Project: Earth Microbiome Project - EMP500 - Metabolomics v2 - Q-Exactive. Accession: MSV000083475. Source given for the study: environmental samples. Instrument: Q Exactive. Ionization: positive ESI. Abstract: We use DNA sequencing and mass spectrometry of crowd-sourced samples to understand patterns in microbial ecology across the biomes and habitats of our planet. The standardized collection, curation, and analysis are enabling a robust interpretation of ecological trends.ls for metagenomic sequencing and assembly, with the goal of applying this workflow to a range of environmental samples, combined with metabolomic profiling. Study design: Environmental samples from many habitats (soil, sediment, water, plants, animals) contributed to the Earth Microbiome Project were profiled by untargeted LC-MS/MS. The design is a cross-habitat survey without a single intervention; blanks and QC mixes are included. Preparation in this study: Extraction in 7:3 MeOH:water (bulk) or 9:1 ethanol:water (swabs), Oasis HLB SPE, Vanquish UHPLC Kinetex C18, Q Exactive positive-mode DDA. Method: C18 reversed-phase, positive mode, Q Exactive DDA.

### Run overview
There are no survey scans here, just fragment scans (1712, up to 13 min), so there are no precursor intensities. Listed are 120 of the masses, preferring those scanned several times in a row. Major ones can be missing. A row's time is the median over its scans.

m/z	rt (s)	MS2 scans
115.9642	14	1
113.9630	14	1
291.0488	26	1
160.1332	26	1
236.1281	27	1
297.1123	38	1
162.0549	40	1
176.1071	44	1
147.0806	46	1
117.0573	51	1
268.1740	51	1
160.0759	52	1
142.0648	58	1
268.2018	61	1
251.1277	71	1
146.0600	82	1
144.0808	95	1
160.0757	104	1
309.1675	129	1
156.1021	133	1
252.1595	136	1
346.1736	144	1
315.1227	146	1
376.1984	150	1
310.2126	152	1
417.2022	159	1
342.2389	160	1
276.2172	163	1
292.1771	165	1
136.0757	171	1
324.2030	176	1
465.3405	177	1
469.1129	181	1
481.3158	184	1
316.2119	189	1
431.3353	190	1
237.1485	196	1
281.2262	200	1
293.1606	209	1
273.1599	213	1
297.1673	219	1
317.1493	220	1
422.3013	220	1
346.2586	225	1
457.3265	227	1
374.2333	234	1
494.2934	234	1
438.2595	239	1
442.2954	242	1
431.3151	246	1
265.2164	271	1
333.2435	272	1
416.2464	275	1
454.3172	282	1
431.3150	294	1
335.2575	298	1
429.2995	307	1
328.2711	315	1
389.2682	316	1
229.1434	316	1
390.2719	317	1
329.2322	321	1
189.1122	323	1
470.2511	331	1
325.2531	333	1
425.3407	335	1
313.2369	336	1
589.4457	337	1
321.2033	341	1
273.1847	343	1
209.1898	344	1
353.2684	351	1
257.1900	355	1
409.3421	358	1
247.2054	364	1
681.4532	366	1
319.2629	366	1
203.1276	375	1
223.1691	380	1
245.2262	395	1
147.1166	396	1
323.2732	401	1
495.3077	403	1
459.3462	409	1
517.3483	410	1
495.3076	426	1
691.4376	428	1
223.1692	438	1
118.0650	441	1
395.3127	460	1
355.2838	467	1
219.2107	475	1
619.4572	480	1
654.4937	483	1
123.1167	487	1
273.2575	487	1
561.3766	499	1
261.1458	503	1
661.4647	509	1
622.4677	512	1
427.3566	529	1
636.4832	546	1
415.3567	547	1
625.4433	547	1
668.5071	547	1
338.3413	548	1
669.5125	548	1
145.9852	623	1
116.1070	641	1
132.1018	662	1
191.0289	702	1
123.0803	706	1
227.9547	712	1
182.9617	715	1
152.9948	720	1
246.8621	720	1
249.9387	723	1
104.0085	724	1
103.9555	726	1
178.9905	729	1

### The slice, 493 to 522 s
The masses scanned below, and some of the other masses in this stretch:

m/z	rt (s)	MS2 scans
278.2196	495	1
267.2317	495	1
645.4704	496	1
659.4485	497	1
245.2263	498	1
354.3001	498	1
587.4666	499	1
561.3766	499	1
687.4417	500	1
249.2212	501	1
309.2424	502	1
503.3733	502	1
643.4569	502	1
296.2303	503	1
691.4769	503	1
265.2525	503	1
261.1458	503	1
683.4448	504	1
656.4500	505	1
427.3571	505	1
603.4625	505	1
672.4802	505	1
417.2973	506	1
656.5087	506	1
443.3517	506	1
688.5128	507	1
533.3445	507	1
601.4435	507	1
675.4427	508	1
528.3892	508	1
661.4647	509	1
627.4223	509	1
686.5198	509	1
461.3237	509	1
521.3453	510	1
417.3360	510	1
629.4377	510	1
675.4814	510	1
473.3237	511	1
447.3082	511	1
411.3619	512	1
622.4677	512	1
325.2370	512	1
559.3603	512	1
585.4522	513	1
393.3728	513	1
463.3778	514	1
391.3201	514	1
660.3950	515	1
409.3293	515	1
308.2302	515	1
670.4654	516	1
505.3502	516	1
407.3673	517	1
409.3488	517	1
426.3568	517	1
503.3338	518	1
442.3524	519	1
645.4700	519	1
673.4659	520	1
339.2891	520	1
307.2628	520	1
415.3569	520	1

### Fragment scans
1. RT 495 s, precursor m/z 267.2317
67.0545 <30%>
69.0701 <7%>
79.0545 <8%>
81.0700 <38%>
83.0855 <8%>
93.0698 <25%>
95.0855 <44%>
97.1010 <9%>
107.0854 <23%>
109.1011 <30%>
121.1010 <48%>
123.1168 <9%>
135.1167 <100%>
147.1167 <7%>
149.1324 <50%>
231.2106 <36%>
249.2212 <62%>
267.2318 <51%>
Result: Ion formula C17H31O2+; adduct and structure open. (p = 1.00)

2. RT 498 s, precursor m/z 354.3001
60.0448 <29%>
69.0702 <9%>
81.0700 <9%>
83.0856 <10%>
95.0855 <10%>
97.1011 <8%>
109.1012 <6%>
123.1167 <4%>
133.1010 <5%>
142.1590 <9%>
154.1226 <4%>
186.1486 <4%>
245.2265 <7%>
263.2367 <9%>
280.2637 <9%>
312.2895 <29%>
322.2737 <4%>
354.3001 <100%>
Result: Ion formula C21H40NO3+; adduct and structure open. (p = 1.00)

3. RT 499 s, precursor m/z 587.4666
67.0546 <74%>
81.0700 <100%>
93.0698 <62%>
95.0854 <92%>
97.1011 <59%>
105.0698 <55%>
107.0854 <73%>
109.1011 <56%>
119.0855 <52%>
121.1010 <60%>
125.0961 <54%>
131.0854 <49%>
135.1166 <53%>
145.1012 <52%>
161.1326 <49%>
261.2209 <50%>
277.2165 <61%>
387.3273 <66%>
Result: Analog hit: DG 36:6 | [M+H]+ | delta -26.0157 | -C2H2. Likely C37H62O5, observed as [M+H]+. Most simply C2H2 fewer, position undetermined. Treat the relationship as a lead only.

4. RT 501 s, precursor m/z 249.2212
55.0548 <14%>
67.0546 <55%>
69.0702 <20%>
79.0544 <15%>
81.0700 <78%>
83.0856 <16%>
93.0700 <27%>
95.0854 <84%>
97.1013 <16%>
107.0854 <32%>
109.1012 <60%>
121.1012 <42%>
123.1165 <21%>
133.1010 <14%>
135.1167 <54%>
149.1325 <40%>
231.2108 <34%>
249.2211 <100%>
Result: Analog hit: FA 16:1 | [M+H-H2O]+ | delta +12.0000 | +C. Ion formula C17H29O+. The scaffold is a hypothesis.

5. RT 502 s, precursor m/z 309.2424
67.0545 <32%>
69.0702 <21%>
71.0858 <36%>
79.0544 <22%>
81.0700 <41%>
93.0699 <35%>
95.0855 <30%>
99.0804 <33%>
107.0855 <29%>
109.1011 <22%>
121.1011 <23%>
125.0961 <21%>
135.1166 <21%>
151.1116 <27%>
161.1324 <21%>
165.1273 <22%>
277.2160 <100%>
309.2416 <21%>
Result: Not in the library, but it fragments like FA 18:3;O offset by +14.0157 = +CH2. Formula C19H32O3, [M+H]+. Suggests one more CH2 (methylated form or homolog). The scaffold is a hypothesis.

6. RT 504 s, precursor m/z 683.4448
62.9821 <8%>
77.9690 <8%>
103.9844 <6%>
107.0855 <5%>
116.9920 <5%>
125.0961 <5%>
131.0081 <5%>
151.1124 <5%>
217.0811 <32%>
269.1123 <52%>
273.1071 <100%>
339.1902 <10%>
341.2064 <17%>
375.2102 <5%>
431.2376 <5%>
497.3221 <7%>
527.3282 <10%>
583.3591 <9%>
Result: Small ions: 125.0961 C8H13O+, 107.0855 C8H11+. No formula scored well. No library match.

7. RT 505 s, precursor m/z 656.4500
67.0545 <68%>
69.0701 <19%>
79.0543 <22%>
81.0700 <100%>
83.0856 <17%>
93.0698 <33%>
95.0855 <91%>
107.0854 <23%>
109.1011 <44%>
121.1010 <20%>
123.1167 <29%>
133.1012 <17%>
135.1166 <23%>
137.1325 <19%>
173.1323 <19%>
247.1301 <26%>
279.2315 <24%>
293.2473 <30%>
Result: Small ions: 109.1011 C8H13+, 95.0855 C7H11+, 93.0698 C7H9+, 81.0700 C6H9+, 67.0545 C5H7+. Ranked ion formulas (unconfirmed): C39H62NO7+, score 0.15. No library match.

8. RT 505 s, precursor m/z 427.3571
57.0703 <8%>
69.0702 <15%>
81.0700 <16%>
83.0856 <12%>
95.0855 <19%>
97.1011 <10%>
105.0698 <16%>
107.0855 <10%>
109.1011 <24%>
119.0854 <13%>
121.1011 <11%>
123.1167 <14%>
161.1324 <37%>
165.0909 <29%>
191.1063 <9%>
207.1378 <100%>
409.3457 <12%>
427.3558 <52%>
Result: Ion formula C29H47O2+; adduct and structure open. (p = 1.00)

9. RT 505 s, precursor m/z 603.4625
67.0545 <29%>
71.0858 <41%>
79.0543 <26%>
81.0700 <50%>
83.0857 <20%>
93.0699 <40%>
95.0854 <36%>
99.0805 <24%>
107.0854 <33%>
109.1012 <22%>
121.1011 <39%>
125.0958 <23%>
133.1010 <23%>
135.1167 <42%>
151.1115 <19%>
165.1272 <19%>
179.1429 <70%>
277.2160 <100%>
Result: Tentative composition C37H63O6+. (p = 0.74)

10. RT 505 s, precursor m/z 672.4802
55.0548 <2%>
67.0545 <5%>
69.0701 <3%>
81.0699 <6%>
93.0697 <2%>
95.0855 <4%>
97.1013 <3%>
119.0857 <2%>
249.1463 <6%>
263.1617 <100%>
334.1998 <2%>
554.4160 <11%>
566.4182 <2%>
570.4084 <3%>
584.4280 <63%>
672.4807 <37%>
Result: Small ions: 81.0699 C6H9+. Ranked ion formulas (unconfirmed): C38H67NNaO7+, score 0.15. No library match.

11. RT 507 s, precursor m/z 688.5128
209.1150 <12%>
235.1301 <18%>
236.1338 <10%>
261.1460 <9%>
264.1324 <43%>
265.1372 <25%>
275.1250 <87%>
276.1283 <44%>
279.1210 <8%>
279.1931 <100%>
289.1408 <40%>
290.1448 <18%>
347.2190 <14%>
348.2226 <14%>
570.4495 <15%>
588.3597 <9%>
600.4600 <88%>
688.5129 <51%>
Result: No formula scored well. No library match.

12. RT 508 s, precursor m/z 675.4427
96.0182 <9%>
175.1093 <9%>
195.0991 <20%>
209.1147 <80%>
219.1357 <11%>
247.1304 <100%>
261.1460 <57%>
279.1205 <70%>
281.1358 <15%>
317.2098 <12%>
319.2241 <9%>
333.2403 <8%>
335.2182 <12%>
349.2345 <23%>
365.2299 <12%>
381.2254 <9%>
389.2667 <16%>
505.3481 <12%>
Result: Ranked ion formulas (unconfirmed): C37H64NaO9+, score 0.23. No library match.

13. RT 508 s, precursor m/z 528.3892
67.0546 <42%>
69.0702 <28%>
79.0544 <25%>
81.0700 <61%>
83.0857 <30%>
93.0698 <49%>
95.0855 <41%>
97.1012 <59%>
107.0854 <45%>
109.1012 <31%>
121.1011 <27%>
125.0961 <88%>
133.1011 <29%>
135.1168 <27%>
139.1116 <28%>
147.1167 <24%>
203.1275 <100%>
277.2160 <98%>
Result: Likely formula C29H50O7 ([M+NH4]+, ion C29H54NO7+). (p = 0.91) Likely class: Fatty Acyls.

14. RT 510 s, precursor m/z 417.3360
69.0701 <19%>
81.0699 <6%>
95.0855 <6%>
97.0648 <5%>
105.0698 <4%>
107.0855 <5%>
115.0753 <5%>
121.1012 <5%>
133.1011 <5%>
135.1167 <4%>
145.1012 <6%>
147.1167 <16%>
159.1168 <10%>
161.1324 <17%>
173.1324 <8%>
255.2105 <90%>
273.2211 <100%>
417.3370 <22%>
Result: [M+H]+, C27H44O3, CC1CCC2(OC1)OC1CC3C4CCC5CC(O)CCC5(C)C4CCC3(C)C1C2C, Tigogenin [level 2]. Belongs to Lipids and lipid-like molecules > Prenol lipids.

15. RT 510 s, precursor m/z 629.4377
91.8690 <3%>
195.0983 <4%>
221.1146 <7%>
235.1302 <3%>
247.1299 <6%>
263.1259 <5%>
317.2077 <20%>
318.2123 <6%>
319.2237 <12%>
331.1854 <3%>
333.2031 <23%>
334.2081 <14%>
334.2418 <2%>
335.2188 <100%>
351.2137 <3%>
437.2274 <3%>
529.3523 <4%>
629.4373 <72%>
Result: Likely formula C36H62O7 ([M+Na]+, ion C36H62NaO7+). (p = 0.93).
Candidates for C36H62O7 [M+Na]+, with the chance of each:
- CCCCCC1OC1CC=CCCCCCCCC(=O)OOC(=O)CCCCCCCC1OC1CC1OC1CCCCC (in silico), p=0.09
- CCCCCC1OC1CC=CCCCCCCCC(=O)OOOC(=O)CCCCCCCC=CCC1OC1CCCCC (in silico), p=0.07
- none of these, p=0.84

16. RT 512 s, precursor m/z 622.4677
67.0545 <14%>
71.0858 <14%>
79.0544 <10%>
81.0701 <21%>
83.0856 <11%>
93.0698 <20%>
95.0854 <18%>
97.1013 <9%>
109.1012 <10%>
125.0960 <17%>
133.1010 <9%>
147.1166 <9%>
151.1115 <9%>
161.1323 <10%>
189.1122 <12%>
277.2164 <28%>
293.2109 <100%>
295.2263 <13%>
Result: Likely formula C36H60O7 ([M+NH4]+, ion C36H64NO7+). (p = 0.95)

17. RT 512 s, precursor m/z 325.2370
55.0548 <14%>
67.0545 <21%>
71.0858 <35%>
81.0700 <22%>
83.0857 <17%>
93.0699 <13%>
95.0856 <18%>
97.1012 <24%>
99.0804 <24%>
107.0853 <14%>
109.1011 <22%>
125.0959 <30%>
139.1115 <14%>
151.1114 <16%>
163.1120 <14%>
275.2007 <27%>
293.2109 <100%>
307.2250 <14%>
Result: Likely formula C19H32O4 ([M+H]+, ion C19H33O4+). (p = 0.94) Likely class: Fatty Acyls.

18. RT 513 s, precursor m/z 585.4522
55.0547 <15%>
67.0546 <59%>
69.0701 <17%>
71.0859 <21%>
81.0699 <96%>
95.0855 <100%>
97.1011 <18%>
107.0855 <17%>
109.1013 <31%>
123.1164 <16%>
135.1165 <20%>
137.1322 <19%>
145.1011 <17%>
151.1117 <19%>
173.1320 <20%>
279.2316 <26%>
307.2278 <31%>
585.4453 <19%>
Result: Tentative composition C37H61O5+.

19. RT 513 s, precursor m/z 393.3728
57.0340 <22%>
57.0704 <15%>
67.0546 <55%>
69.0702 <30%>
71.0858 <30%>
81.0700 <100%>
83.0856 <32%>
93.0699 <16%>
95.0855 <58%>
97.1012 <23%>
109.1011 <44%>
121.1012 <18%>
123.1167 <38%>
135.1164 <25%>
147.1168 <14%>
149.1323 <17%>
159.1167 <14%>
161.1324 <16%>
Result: Ion formula C26H49O2+; adduct and structure open. (p = 0.98)

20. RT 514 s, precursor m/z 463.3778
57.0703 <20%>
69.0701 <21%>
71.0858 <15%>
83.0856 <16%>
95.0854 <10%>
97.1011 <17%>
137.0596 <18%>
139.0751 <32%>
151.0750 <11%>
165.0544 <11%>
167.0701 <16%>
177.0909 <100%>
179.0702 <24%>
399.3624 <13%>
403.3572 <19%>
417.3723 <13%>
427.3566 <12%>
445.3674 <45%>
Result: Ion formula C29H51O4+; adduct and structure open. (p = 0.99)

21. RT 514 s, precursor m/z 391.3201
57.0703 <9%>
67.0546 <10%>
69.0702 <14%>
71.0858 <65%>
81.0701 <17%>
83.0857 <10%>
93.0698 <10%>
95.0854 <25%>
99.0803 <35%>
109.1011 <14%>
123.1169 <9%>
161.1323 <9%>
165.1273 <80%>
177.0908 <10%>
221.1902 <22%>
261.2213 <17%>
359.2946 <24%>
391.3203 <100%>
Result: Tentative composition C25H43O3+. (p = 0.69)

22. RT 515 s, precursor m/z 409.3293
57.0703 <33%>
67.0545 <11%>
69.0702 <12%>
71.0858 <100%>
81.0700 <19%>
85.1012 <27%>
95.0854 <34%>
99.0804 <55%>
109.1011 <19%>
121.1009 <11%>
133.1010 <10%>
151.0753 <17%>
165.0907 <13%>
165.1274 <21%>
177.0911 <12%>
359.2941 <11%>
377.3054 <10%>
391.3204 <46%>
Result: Ion formula C25H45O4+; adduct and structure open. (p = 0.98)

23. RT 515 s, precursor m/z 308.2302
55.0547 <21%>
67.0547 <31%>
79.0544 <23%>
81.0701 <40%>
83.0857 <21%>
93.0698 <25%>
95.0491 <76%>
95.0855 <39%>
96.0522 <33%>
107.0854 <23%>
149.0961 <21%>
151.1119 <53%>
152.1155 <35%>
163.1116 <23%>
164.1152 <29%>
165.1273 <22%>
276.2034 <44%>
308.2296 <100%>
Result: Precursor loses CH4O to 276.2034. Tentative composition C19H31O3+. The selected precursor is its M+1 isotope peak. (p = 0.60)

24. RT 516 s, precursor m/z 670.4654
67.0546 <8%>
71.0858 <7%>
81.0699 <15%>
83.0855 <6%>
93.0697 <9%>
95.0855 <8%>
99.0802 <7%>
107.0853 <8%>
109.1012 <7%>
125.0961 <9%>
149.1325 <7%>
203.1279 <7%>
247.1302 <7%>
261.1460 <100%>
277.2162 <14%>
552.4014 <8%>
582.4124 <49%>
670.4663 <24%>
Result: Small ions: 125.0961 C8H13O+, 107.0853 C8H11+, 93.0697 C7H9+, 81.0699 C6H9+, 67.0546 C5H7+. No formula scored well. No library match.

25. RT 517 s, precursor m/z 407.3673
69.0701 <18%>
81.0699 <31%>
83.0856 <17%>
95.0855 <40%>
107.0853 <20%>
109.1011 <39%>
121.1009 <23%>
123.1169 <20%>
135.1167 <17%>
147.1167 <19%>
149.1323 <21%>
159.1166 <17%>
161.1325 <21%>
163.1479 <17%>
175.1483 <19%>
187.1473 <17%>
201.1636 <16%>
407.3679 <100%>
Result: Ion formula C30H47+; adduct and structure open. (p = 0.97)

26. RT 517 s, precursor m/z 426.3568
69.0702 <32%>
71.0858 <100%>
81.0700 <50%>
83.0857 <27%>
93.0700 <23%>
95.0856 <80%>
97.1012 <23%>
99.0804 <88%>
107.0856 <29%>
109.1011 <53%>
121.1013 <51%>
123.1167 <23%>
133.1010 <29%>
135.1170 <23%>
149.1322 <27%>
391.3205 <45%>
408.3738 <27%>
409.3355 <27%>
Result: Likely formula C25H44O4 ([M+NH4]+, ion C25H48NO4+). (p = 0.92)

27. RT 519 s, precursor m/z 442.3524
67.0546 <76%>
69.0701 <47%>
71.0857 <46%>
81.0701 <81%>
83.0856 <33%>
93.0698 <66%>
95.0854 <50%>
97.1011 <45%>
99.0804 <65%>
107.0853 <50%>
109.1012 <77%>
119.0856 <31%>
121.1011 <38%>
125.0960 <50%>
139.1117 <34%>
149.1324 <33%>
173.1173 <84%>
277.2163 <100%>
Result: Likely formula C25H44O5 ([M+NH4]+, ion C25H48NO5+). This scan alone may not settle the call. (p = 0.93)

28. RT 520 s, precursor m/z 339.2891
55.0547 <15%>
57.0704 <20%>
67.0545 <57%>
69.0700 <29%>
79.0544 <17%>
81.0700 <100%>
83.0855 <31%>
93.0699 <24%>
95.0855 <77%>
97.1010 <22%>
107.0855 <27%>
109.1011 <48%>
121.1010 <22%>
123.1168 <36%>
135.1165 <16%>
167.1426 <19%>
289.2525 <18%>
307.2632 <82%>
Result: Ion formula C21H39O3+; adduct and structure open. (p = 1.00)

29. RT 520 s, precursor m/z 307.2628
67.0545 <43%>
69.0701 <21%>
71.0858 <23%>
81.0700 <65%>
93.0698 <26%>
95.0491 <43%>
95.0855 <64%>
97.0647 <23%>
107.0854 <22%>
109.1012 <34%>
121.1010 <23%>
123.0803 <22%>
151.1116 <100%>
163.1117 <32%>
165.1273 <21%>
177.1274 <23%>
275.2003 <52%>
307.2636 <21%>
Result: Ion formula C20H35O2+; adduct and structure open. (p = 1.00)

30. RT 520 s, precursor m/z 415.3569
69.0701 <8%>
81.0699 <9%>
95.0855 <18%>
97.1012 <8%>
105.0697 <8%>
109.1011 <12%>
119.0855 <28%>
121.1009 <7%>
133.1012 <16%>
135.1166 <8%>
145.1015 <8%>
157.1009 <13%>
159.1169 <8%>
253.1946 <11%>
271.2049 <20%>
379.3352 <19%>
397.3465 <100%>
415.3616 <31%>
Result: Likely formula C28H46O2 ([M+H]+, ion C28H47O2+). (p = 0.84)

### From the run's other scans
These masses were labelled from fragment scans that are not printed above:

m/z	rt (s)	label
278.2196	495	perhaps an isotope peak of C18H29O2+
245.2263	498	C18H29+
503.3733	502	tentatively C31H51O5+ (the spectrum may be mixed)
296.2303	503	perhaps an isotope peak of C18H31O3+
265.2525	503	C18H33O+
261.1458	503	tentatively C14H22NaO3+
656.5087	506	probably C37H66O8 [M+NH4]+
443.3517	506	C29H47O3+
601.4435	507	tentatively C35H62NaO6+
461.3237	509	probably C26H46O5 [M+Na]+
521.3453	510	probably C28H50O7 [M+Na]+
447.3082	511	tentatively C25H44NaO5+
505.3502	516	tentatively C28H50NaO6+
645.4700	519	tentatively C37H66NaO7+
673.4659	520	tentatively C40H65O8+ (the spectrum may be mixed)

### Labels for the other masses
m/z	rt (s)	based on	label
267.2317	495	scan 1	C17H31O2+
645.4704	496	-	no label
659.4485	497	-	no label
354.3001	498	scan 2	C21H40NO3+
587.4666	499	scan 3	probably C37H62O5 [M+H]+
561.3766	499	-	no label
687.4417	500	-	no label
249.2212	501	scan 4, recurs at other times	C17H29O+ (perhaps background, or a peak's tail)
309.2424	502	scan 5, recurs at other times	probably C19H32O3 [M+H]+ (perhaps background, or a peak's tail)
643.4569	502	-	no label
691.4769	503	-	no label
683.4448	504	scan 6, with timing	probably [M+2Na-H]+ of the molecule that gives 656.5087 (C37H66O8)
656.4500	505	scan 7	no label
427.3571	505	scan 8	C29H47O2+
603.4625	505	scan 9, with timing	probably [M+H-2H2O]+ of the molecule that gives 656.5087 (C37H66O8)
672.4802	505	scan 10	no label
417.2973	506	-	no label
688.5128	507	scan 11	no label
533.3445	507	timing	probably [M+Na]+ of the molecule that gives 528.3892 (C29H50O7)
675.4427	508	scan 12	no label
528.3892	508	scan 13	probably C29H50O7 [M+NH4]+
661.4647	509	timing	probably [M+Na]+ of the molecule that gives 656.5087 (C37H66O8)
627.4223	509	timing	probably [M+Na]+ of the molecule that gives 622.4677 (C36H60O7)
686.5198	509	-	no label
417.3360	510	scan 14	putatively Tigogenin, C27H44O3 [M+H]+
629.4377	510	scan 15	probably C36H62O7 [M+Na]+
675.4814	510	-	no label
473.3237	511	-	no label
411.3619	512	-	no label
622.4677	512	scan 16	probably C36H60O7 [M+NH4]+
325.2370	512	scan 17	probably C19H32O4 [M+H]+
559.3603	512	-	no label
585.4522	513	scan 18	tentatively C37H61O5+
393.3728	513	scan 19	C26H49O2+
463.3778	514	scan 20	C29H51O4+
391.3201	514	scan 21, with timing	probably [M+H-H2O]+ of the molecule that gives 426.3568 (C25H44O4)
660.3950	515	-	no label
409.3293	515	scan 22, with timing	probably [M+H]+ of the molecule that gives 426.3568 (C25H44O4)
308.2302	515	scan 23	perhaps an isotope peak of C19H31O3+
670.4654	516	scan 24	no label
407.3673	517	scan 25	C30H47+
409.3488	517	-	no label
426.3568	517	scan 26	probably C25H44O4 [M+NH4]+
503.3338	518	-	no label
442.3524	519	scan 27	probably C25H44O5 [M+NH4]+
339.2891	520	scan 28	C21H39O3+
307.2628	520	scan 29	C20H35O2+
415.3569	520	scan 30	probably C28H46O2 [M+H]+

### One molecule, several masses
- At 506 s, 4 masses probably come from one molecule, C37H66O8: 656.5087 [M+NH4]+, 661.4647 [M+Na]+, 603.4625 [M+H-2H2O]+ and 683.4448 [M+2Na-H]+.
- At 508 s, 2 masses probably come from one molecule, C29H50O7: 528.3892 [M+NH4]+ and 533.3445 [M+Na]+.
- At 512 s, 2 masses probably come from one molecule, C36H60O7: 622.4677 [M+NH4]+ and 627.4223 [M+Na]+.
- At 517 s, 3 masses probably come from one molecule, C25H44O4: 426.3568 [M+NH4]+, 409.3293 [M+H]+ and 391.3201 [M+H-H2O]+.